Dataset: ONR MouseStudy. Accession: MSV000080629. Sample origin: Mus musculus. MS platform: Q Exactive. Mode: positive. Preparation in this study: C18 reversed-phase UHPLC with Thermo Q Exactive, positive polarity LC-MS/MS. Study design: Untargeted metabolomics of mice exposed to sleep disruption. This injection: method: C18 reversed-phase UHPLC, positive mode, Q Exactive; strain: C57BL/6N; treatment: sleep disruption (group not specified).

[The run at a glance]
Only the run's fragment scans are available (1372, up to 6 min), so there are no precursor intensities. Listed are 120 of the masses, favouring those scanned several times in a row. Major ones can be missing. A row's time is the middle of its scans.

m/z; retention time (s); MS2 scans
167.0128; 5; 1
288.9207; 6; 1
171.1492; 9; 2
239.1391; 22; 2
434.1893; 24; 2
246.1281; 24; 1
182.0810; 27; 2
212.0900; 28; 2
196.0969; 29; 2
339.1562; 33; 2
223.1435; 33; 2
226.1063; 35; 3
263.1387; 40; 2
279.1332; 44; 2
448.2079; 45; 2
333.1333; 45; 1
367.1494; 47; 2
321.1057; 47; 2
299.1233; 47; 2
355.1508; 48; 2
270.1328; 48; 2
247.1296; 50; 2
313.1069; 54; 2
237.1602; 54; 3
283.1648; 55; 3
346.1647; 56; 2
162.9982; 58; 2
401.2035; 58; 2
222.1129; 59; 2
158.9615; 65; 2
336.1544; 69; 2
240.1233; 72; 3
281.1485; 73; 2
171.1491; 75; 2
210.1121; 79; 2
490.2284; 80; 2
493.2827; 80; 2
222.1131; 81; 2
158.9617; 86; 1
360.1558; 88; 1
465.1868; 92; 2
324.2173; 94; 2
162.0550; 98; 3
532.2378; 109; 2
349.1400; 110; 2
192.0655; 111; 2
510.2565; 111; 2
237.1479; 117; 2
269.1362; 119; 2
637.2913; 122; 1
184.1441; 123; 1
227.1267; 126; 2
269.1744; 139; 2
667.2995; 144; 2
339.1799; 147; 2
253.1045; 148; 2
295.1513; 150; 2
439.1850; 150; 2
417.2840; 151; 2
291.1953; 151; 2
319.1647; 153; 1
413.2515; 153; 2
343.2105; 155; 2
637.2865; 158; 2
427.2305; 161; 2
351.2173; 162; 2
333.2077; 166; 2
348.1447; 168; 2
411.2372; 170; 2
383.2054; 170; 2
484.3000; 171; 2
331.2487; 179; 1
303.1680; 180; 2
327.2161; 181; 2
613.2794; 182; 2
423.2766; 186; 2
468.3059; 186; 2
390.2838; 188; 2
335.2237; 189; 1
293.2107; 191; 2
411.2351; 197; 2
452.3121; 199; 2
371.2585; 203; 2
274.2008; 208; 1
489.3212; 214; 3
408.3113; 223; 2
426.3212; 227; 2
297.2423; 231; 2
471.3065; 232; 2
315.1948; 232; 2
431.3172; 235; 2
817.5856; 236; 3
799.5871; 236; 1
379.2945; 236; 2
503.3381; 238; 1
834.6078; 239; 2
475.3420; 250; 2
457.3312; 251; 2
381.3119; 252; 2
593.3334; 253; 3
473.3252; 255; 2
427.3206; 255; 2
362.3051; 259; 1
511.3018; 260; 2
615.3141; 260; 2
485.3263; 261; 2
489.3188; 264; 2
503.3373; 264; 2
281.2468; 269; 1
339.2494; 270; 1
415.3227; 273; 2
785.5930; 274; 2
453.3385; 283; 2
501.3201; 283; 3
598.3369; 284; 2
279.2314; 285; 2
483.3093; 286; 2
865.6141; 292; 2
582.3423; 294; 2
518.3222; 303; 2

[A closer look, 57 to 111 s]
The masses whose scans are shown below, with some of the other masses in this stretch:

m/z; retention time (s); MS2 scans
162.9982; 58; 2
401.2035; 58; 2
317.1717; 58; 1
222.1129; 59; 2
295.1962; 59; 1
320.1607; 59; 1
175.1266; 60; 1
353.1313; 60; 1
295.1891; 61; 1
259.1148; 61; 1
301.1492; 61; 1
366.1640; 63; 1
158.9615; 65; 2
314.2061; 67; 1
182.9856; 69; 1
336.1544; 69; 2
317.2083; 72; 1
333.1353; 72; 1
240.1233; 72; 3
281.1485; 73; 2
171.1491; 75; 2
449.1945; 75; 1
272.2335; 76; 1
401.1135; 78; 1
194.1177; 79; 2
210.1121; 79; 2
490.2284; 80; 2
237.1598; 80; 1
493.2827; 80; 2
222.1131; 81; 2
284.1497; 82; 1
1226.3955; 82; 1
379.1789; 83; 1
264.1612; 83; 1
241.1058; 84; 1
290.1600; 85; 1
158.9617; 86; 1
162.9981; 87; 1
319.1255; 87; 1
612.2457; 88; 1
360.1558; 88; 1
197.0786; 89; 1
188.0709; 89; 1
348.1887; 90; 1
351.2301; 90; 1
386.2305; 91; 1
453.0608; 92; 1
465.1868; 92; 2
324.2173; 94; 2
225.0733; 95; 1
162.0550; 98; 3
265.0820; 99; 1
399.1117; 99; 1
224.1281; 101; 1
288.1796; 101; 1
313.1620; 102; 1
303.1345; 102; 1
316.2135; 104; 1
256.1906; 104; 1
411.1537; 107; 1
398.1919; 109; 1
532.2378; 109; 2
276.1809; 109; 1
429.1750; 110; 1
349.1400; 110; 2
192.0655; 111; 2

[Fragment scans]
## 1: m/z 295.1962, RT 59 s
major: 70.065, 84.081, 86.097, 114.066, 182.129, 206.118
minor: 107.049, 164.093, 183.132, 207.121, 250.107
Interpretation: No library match. No formula scored well. Low-mass fragments fit 86.097 C5H12N+, 84.081 C5H10N+, 70.065 C4H8N+.

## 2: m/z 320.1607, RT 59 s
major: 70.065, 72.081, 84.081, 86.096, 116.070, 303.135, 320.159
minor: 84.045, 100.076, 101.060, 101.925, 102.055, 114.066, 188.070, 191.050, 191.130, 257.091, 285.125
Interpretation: Ion formula probably C16H22N3O4+. This scan alone may not settle the call. Estimated probability 0.68.
Assigned peaks: m/z 320.159 precursor; m/z 303.135 C16H19N2O4+ (NH3 lost); m/z 257.091 C14H13N2O3+; m/z 191.130 C12H17NO+•; m/z 188.070 C11H10NO2+; m/z 116.070 C5H10NO2+; m/z 114.066 C4H8N3O+; m/z 102.055 C4H8NO2+; m/z 101.060 C5H9O2+; m/z 100.076 C5H10NO+; m/z 86.096 C5H12N+; m/z 84.081 C5H10N+; m/z 84.045 C4H6NO+; m/z 72.081 C4H10N+; m/z 70.065 C4H8N+

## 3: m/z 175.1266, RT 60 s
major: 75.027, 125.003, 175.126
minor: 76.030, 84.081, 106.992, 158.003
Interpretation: Ion C8H19N2S+, likely [M+H]+ of C8H18N2S; structure open. Estimated probability 0.73.
Chance of each structure for C8H18N2S [M+H]+: N-(2-methylsulfanylethyl)piperidin-4-amine, CSCCNC1CCNCC1 (0.39); something else (0.61)
Assigned peaks: m/z 175.126 precursor; m/z 84.081 C5H10N+ (C3H9NS lost); m/z 75.027 C3H7S+

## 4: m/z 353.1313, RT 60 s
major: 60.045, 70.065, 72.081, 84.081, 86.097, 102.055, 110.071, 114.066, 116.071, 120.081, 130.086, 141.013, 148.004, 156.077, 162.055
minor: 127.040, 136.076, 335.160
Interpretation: Ion formula probably C14H22N2NaO7+. Another ion of the same compound would help confirm this. Estimated probability 0.79.
Assigned peaks: m/z 162.055 C9H8NO2+; m/z 136.076 C8H10NO+; m/z 130.086 C6H12NO2+; m/z 127.040 C6H7O3+; m/z 120.081 C8H10N+; m/z 116.071 C5H10NO2+; m/z 102.055 C4H8NO2+; m/z 86.097 C5H12N+; m/z 84.081 C5H10N+; m/z 72.081 C4H10N+; m/z 70.065 C4H8N+; m/z 60.045 C2H6NO+

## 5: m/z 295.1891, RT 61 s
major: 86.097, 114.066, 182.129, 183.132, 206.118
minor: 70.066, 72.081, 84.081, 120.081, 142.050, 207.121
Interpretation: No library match. No formula scored well. Low-mass fragments fit 120.081 C8H10N+, 86.097 C5H12N+, 84.081 C5H10N+, 70.066 C4H8N+. Commonly read as 86.097 (leucine or isoleucine immonium), though other structures fit.

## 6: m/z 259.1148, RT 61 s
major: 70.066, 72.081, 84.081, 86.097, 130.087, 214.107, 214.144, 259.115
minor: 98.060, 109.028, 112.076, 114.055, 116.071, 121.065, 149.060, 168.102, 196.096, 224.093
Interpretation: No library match. No formula scored well. Low-mass fragments fit 121.065 C8H9O+, 114.055 C5H8NO2+, 86.097 C5H12N+, 84.081 C5H10N+. Commonly read as 86.097 (leucine or isoleucine immonium), 84.081 (lysine or pipecolate immonium), though other structures fit.

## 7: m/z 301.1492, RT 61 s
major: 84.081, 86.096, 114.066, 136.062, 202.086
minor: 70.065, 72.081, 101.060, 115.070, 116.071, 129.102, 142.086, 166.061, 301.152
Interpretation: Ion C12H21N4O5+, likely [M+H]+ of C12H20N4O5; structure open. Estimated probability 0.84.
Assigned peaks: m/z 301.152 precursor; m/z 166.061 C7H8N3O2+; m/z 142.086 C7H12NO2+; m/z 129.102 C6H13N2O+; m/z 114.066 C4H8N3O+; m/z 101.060 C5H9O2+; m/z 86.096 C5H12N+; m/z 84.081 C5H10N+; m/z 72.081 C4H10N+; m/z 70.065 C4H8N+

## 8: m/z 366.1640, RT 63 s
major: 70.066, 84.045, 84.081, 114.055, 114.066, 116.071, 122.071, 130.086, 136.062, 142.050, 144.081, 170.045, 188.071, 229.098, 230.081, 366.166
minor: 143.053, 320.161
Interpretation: Ion formula probably C15H25N3NaO6+. Another ion of the same compound would help confirm this. Estimated probability 0.84.
Assigned peaks: m/z 366.166 precursor; m/z 230.081 C13H12NO3+; m/z 229.098 C13H13N2O2+; m/z 188.071 C11H10NO2+; m/z 170.045 C7H8NO4+; m/z 144.081 C10H10N+; m/z 142.050 C6H8NO3+; m/z 130.086 C6H12NO2+; m/z 122.071 C6H8N3+; m/z 116.071 C5H10NO2+; m/z 114.066 C4H8N3O+; m/z 114.055 C5H8NO2+; m/z 84.081 C5H10N+; m/z 84.045 C4H6NO+; m/z 70.066 C4H8N+

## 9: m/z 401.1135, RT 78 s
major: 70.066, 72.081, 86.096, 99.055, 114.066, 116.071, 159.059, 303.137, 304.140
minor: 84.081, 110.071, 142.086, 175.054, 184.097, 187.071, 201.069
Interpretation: [M+H]+ of C13H25N2O8PS; best candidate, uncertain: S-acetylphosphopantotheine, CC(=O)SCCNC(=O)CCNC(=O)C(O)C(C)(C)COP(=O)(O)O. Estimated probability 0.63. Class: Carboxylic acids and derivatives.
Chance of each structure for C13H25N2O8PS [M+H]+: S-acetylphosphopantotheine, CC(=O)SCCNC(=O)CCNC(=O)C(O)C(C)(C)COP(=O)(O)O (0.63); something else (0.37)
Assigned peaks: m/z 303.137 C13H23N2O4S+ (H3PO4 lost); m/z 201.069 C8H13N2O2S+; m/z 184.097 C9H14NO3+; m/z 175.054 C6H11N2O2S+; m/z 159.059 C6H11N2OS+; m/z 142.086 C7H12NO2+; m/z 116.071 C5H10NO2+; m/z 99.055 C4H7N2O+; m/z 86.096 C5H12N+; m/z 84.081 C5H10N+; m/z 72.081 C4H10N+; m/z 70.066 C4H8N+

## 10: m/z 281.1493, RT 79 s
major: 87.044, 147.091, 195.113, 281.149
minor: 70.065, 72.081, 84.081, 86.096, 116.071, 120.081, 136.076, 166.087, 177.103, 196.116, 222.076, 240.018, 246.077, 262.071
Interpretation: Ion C14H21N2O4+, likely [M+H]+ of C14H20N2O4; structure open. This scan alone may not settle the call. Estimated probability 0.75.
Assigned peaks: m/z 281.149 precursor; m/z 222.076 C11H12NO4+ (C3H9N lost); m/z 195.113 C10H15N2O2+ (C4H6O2 lost); m/z 177.103 C10H13N2O+; m/z 166.087 C9H12NO2+; m/z 147.091 C9H11N2+; m/z 136.076 C8H10NO+; m/z 120.081 C8H10N+; m/z 116.071 C5H10NO2+; m/z 87.044 C4H7O2+; m/z 86.096 C5H12N+; m/z 84.081 C5H10N+; m/z 72.081 C4H10N+; m/z 70.065 C4H8N+

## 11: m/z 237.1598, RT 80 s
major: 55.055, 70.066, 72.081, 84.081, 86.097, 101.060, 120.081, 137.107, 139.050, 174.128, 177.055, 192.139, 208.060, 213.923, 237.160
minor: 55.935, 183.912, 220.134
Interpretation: Ion formula probably C13H21N2O2+. This scan alone may not settle the call. Estimated probability 0.83.
Assigned peaks: m/z 237.160 precursor; m/z 220.134 C13H18NO2+ (NH3 lost); m/z 192.139 C12H18NO+ (CH3NO lost); m/z 174.128 C12H16N+ (CH5NO2 lost); m/z 139.050 C6H7N2O2+ (C7H14 lost); m/z 137.107 C8H13N2+; m/z 120.081 C8H10N+; m/z 101.060 C5H9O2+; m/z 86.097 C5H12N+; m/z 84.081 C5H10N+; m/z 72.081 C4H10N+; m/z 70.066 C4H8N+; m/z 55.055 C4H7+

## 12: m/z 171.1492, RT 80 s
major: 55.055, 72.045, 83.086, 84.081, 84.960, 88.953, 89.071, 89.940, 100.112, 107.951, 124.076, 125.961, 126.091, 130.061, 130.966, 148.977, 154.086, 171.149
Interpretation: Ion formula probably C9H19N2O+.

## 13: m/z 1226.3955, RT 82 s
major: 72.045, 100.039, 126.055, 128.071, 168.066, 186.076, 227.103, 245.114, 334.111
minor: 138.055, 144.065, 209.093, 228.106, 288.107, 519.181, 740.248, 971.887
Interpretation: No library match. No formula scored well. Low-mass fragments fit 168.066 C8H10NO3+, 144.065 C6H10NO3+, 138.055 C7H8NO2+, 128.071 C6H10NO2+, 100.039 C4H6NO2+, 72.045 C3H6NO+.

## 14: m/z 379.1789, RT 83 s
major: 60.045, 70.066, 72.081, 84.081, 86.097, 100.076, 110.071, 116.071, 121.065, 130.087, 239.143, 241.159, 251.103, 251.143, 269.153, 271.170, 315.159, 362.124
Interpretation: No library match. Formula candidates: C19H28N2O4P+ 0.15. Low-mass fragments fit 130.087 C6H12NO2+, 121.065 C8H9O+, 116.071 C5H10NO2+, 110.071 C5H8N3+, 100.076 C5H10NO+, 86.097 C5H12N+, 84.081 C5H10N+, 72.081 C4H10N+, 70.066 C4H8N+, 60.045 C2H6NO+. Commonly read as 86.097 (leucine or isoleucine immonium), 84.081 (lysine or pipecolate immonium), 70.066 (proline immonium), though other structures fit.

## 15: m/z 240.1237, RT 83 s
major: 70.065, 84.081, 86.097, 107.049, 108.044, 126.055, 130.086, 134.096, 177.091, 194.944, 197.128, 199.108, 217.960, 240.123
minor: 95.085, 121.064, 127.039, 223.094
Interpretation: The ion is C12H18NO4+. This scan alone may not settle the call. Estimated probability 0.96.
Chance of each structure for C12H17NO4 [M+H]+: CCc1c(O)c(=O)ccn1CCCCC(=O)O (in silico) (0.16); something else (0.84)
Assigned peaks: m/z 240.123 precursor; m/z 177.091 C11H13O2+ (CH5NO2 lost); m/z 134.096 C9H12N+; m/z 130.086 C6H12NO2+; m/z 127.039 C6H7O3+; m/z 126.055 C6H8NO2+; m/z 121.064 C8H9O+; m/z 108.044 C6H6NO+; m/z 107.049 C7H7O+; m/z 95.085 C7H11+; m/z 86.097 C5H12N+; m/z 84.081 C5H10N+; m/z 70.065 C4H8N+

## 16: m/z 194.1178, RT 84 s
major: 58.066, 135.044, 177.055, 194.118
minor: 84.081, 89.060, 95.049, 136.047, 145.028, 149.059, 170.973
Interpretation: Ion formula probably C11H16NO2+. Estimated probability 0.79.
Chance of each structure for C11H16NO2 [M]+: (4-carboxyphenyl)methyl-trimethylazanium, C[N+](C)(C)Cc1ccc(C(=O)O)cc1 (0.16); something else (0.84)
Assigned peaks: m/z 194.118 precursor; m/z 149.059 C9H9O2+ (C2H7N lost); m/z 135.044 C8H7O2+ (C3H9N lost); m/z 95.049 C6H7O+ (C5H9NO lost); m/z 84.081 C5H10N+; m/z 58.066 C3H8N+

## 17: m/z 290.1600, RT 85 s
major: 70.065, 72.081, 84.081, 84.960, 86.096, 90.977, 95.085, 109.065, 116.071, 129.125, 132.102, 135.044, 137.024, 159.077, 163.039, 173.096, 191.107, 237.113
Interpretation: Ion formula probably C13H24NO6+. This scan alone may not settle the call. Estimated probability 0.86.
Assigned peaks: m/z 237.113 C13H17O4+ (2 H2O + NH3 lost); m/z 191.107 C12H15O2+; m/z 173.096 C12H13O+; m/z 137.024 C7H5O3+; m/z 135.044 C8H7O2+; m/z 132.102 C6H14NO2+; m/z 116.071 C5H10NO2+; m/z 109.065 C7H9O+; m/z 95.085 C7H11+; m/z 86.096 C5H12N+; m/z 84.081 C5H10N+; m/z 72.081 C4H10N+; m/z 70.065 C4H8N+

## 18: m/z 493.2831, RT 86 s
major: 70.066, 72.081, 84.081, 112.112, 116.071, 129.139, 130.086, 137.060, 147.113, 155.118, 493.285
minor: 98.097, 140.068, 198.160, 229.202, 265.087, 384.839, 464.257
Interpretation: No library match. No formula scored well. Low-mass fragments fit 155.118 C8H15N2O+, 147.113 C6H15N2O2+, 130.086 C6H12NO2+, 129.139 C7H17N2+, 116.071 C5H10NO2+, 112.112 C7H14N+, 98.097 C6H12N+, 84.081 C5H10N+, 72.081 C4H10N+, 70.066 C4H8N+. Commonly read as 84.081 (lysine or pipecolate immonium), 70.066 (proline immonium), though other structures fit.

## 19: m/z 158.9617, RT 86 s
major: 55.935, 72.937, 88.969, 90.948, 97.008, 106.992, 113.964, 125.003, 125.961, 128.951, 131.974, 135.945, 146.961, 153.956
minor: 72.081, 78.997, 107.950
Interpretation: Likely salt cluster ion. Estimated probability 0.80.

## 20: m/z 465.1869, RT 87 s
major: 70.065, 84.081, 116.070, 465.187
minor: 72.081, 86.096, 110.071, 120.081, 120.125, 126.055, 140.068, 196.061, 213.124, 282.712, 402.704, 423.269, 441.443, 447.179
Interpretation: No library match. No formula scored well. Low-mass fragments fit 126.055 C6H8NO2+, 120.081 C8H10N+, 116.070 C5H10NO2+, 110.071 C5H8N3+, 86.096 C5H12N+, 84.081 C5H10N+, 72.081 C4H10N+, 70.065 C4H8N+. Commonly read as 120.081 (phenylalanine immonium), 86.096 (leucine or isoleucine immonium), 84.081 (lysine or pipecolate immonium), though other structures fit.

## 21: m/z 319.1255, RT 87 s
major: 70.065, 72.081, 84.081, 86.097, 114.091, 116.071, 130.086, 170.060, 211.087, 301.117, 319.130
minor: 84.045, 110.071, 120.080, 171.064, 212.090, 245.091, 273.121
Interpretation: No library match. Formula candidates: C14H20N2NaO5+ 0.18. Losses from the precursor: CH2O2 to 273.121. Low-mass fragments fit 130.086 C6H12NO2+, 120.080 C8H10N+, 116.071 C5H10NO2+, 110.071 C5H8N3+, 86.097 C5H12N+, 84.081 C5H10N+, 84.045 C4H6NO+, 72.081 C4H10N+, 70.065 C4H8N+. Commonly read as 86.097 (leucine or isoleucine immonium), 84.081 (lysine or pipecolate immonium), 70.065 (proline immonium), though other structures fit.

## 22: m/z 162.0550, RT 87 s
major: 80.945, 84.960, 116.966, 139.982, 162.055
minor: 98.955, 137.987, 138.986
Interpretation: Probably not a sample metabolite as such: magnesium adduct ion, MgC3H12N3OS+. Estimated probability 0.56.

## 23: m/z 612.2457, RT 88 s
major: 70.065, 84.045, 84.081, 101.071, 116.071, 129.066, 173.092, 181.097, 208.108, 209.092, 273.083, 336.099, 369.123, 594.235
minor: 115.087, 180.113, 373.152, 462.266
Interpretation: Ion C25H38N7O9S+, likely [M+H]+ of C25H37N7O9S; structure open. Estimated probability 0.72.
Assigned peaks: m/z 594.235 C25H36N7O8S+ (H2O lost); m/z 273.083 C9H13N4O6+; m/z 209.092 C10H13N2O3+; m/z 208.108 C10H14N3O2+; m/z 181.097 C9H13N2O2+; m/z 180.113 C9H14N3O+; m/z 173.092 C7H13N2O3+; m/z 129.066 C5H9N2O2+; m/z 116.071 C5H10NO2+; m/z 115.087 C5H11N2O+; m/z 101.071 C4H9N2O+; m/z 84.081 C5H10N+; m/z 84.045 C4H6NO+; m/z 70.065 C4H8N+

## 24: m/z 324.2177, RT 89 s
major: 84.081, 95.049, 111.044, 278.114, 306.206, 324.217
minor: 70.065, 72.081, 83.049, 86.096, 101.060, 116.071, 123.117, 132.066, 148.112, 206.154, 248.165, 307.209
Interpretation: Ion formula probably C18H30NO4+. Estimated probability 0.80.
Assigned peaks: m/z 324.217 precursor; m/z 306.206 C18H28NO3+ (H2O lost); m/z 248.165 C15H22NO2+ (C3H8O2 lost); m/z 206.154 C13H20NO+; m/z 148.112 C10H14N+; m/z 132.066 C5H10NO3+; m/z 123.117 C9H15+; m/z 116.071 C5H10NO2+; m/z 111.044 C6H7O2+; m/z 101.060 C5H9O2+; m/z 95.049 C6H7O+; m/z 86.096 C5H12N+; m/z 84.081 C5H10N+; m/z 83.049 C5H7O+; m/z 72.081 C4H10N+; m/z 70.065 C4H8N+

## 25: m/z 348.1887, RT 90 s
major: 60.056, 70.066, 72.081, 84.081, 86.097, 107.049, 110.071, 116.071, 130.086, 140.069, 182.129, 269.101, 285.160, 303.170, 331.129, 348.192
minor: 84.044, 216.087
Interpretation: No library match. No formula scored well. Low-mass fragments fit 130.086 C6H12NO2+, 116.071 C5H10NO2+, 110.071 C5H8N3+, 107.049 C7H7O+, 86.097 C5H12N+, 84.081 C5H10N+, 84.044 C4H6NO+, 72.081 C4H10N+, 70.066 C4H8N+. Commonly read as 110.071 (histidine immonium), 86.097 (leucine or isoleucine immonium), 84.081 (lysine or pipecolate immonium), though other structures fit.

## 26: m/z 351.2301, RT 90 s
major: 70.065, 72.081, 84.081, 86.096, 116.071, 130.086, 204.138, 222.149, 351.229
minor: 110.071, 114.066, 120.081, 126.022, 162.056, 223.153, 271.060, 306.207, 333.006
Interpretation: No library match. No formula scored well. Low-mass fragments fit 120.081 C8H10N+, 116.071 C5H10NO2+, 110.071 C5H8N3+, 86.096 C5H12N+, 84.081 C5H10N+, 72.081 C4H10N+, 70.065 C4H8N+. Commonly read as 84.081 (lysine or pipecolate immonium), 70.065 (proline immonium), though other structures fit.

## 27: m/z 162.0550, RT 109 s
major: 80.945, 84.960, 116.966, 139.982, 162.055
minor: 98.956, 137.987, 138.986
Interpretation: The ion is C9H8NO2+. May be an in-source fragment. Some main peaks are unassigned, so the spectrum may be mixed.

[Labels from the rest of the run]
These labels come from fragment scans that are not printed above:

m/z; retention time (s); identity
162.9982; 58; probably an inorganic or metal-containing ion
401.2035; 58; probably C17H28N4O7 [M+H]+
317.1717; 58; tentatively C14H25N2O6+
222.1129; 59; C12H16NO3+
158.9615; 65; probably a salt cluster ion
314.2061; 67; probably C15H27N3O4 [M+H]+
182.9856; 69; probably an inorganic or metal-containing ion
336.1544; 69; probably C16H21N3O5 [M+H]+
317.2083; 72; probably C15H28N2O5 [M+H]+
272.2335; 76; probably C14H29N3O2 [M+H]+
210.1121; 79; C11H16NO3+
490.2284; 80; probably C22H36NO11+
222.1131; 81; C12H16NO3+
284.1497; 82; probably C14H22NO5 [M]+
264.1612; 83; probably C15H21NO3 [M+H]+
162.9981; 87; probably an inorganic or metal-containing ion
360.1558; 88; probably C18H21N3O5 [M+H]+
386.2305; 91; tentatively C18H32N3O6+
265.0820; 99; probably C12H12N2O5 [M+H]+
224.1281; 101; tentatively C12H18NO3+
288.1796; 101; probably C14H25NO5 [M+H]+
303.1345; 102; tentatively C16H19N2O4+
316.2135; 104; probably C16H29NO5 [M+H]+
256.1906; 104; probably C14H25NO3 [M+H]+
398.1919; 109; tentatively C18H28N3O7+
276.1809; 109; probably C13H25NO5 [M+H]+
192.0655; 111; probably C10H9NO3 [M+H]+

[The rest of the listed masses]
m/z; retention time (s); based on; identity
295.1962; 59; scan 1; no label
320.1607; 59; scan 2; tentatively C16H22N3O4+
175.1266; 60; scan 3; probably C8H18N2S [M+H]+
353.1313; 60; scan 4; tentatively C14H22N2NaO7+
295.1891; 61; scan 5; no label
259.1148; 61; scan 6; no label
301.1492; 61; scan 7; probably C12H20N4O5 [M+H]+
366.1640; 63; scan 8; tentatively C15H25N3NaO6+
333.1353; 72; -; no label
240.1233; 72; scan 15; probably C12H18NO4+
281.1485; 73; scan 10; probably C14H20N2O4 [M+H]+
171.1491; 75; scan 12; tentatively C9H19N2O+
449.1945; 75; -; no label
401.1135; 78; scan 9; tentatively S-acetylphosphopantotheine, C13H25N2O8PS [M+H]+
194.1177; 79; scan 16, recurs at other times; tentatively C11H16NO2+ (perhaps background, or a peak's tail)
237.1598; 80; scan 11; tentatively C13H21N2O2+
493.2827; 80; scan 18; no label
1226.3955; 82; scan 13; no label
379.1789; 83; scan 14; no label
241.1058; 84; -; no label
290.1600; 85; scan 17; tentatively C13H24NO6+
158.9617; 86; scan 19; probably a salt cluster ion
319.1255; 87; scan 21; no label
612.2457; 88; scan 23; probably C25H37N7O9S [M+H]+
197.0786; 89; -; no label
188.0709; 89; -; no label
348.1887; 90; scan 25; no label
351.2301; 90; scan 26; no label
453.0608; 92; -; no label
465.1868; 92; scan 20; no label
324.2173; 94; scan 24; tentatively C18H30NO4+
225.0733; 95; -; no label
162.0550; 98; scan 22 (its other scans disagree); probably a magnesium adduct ion
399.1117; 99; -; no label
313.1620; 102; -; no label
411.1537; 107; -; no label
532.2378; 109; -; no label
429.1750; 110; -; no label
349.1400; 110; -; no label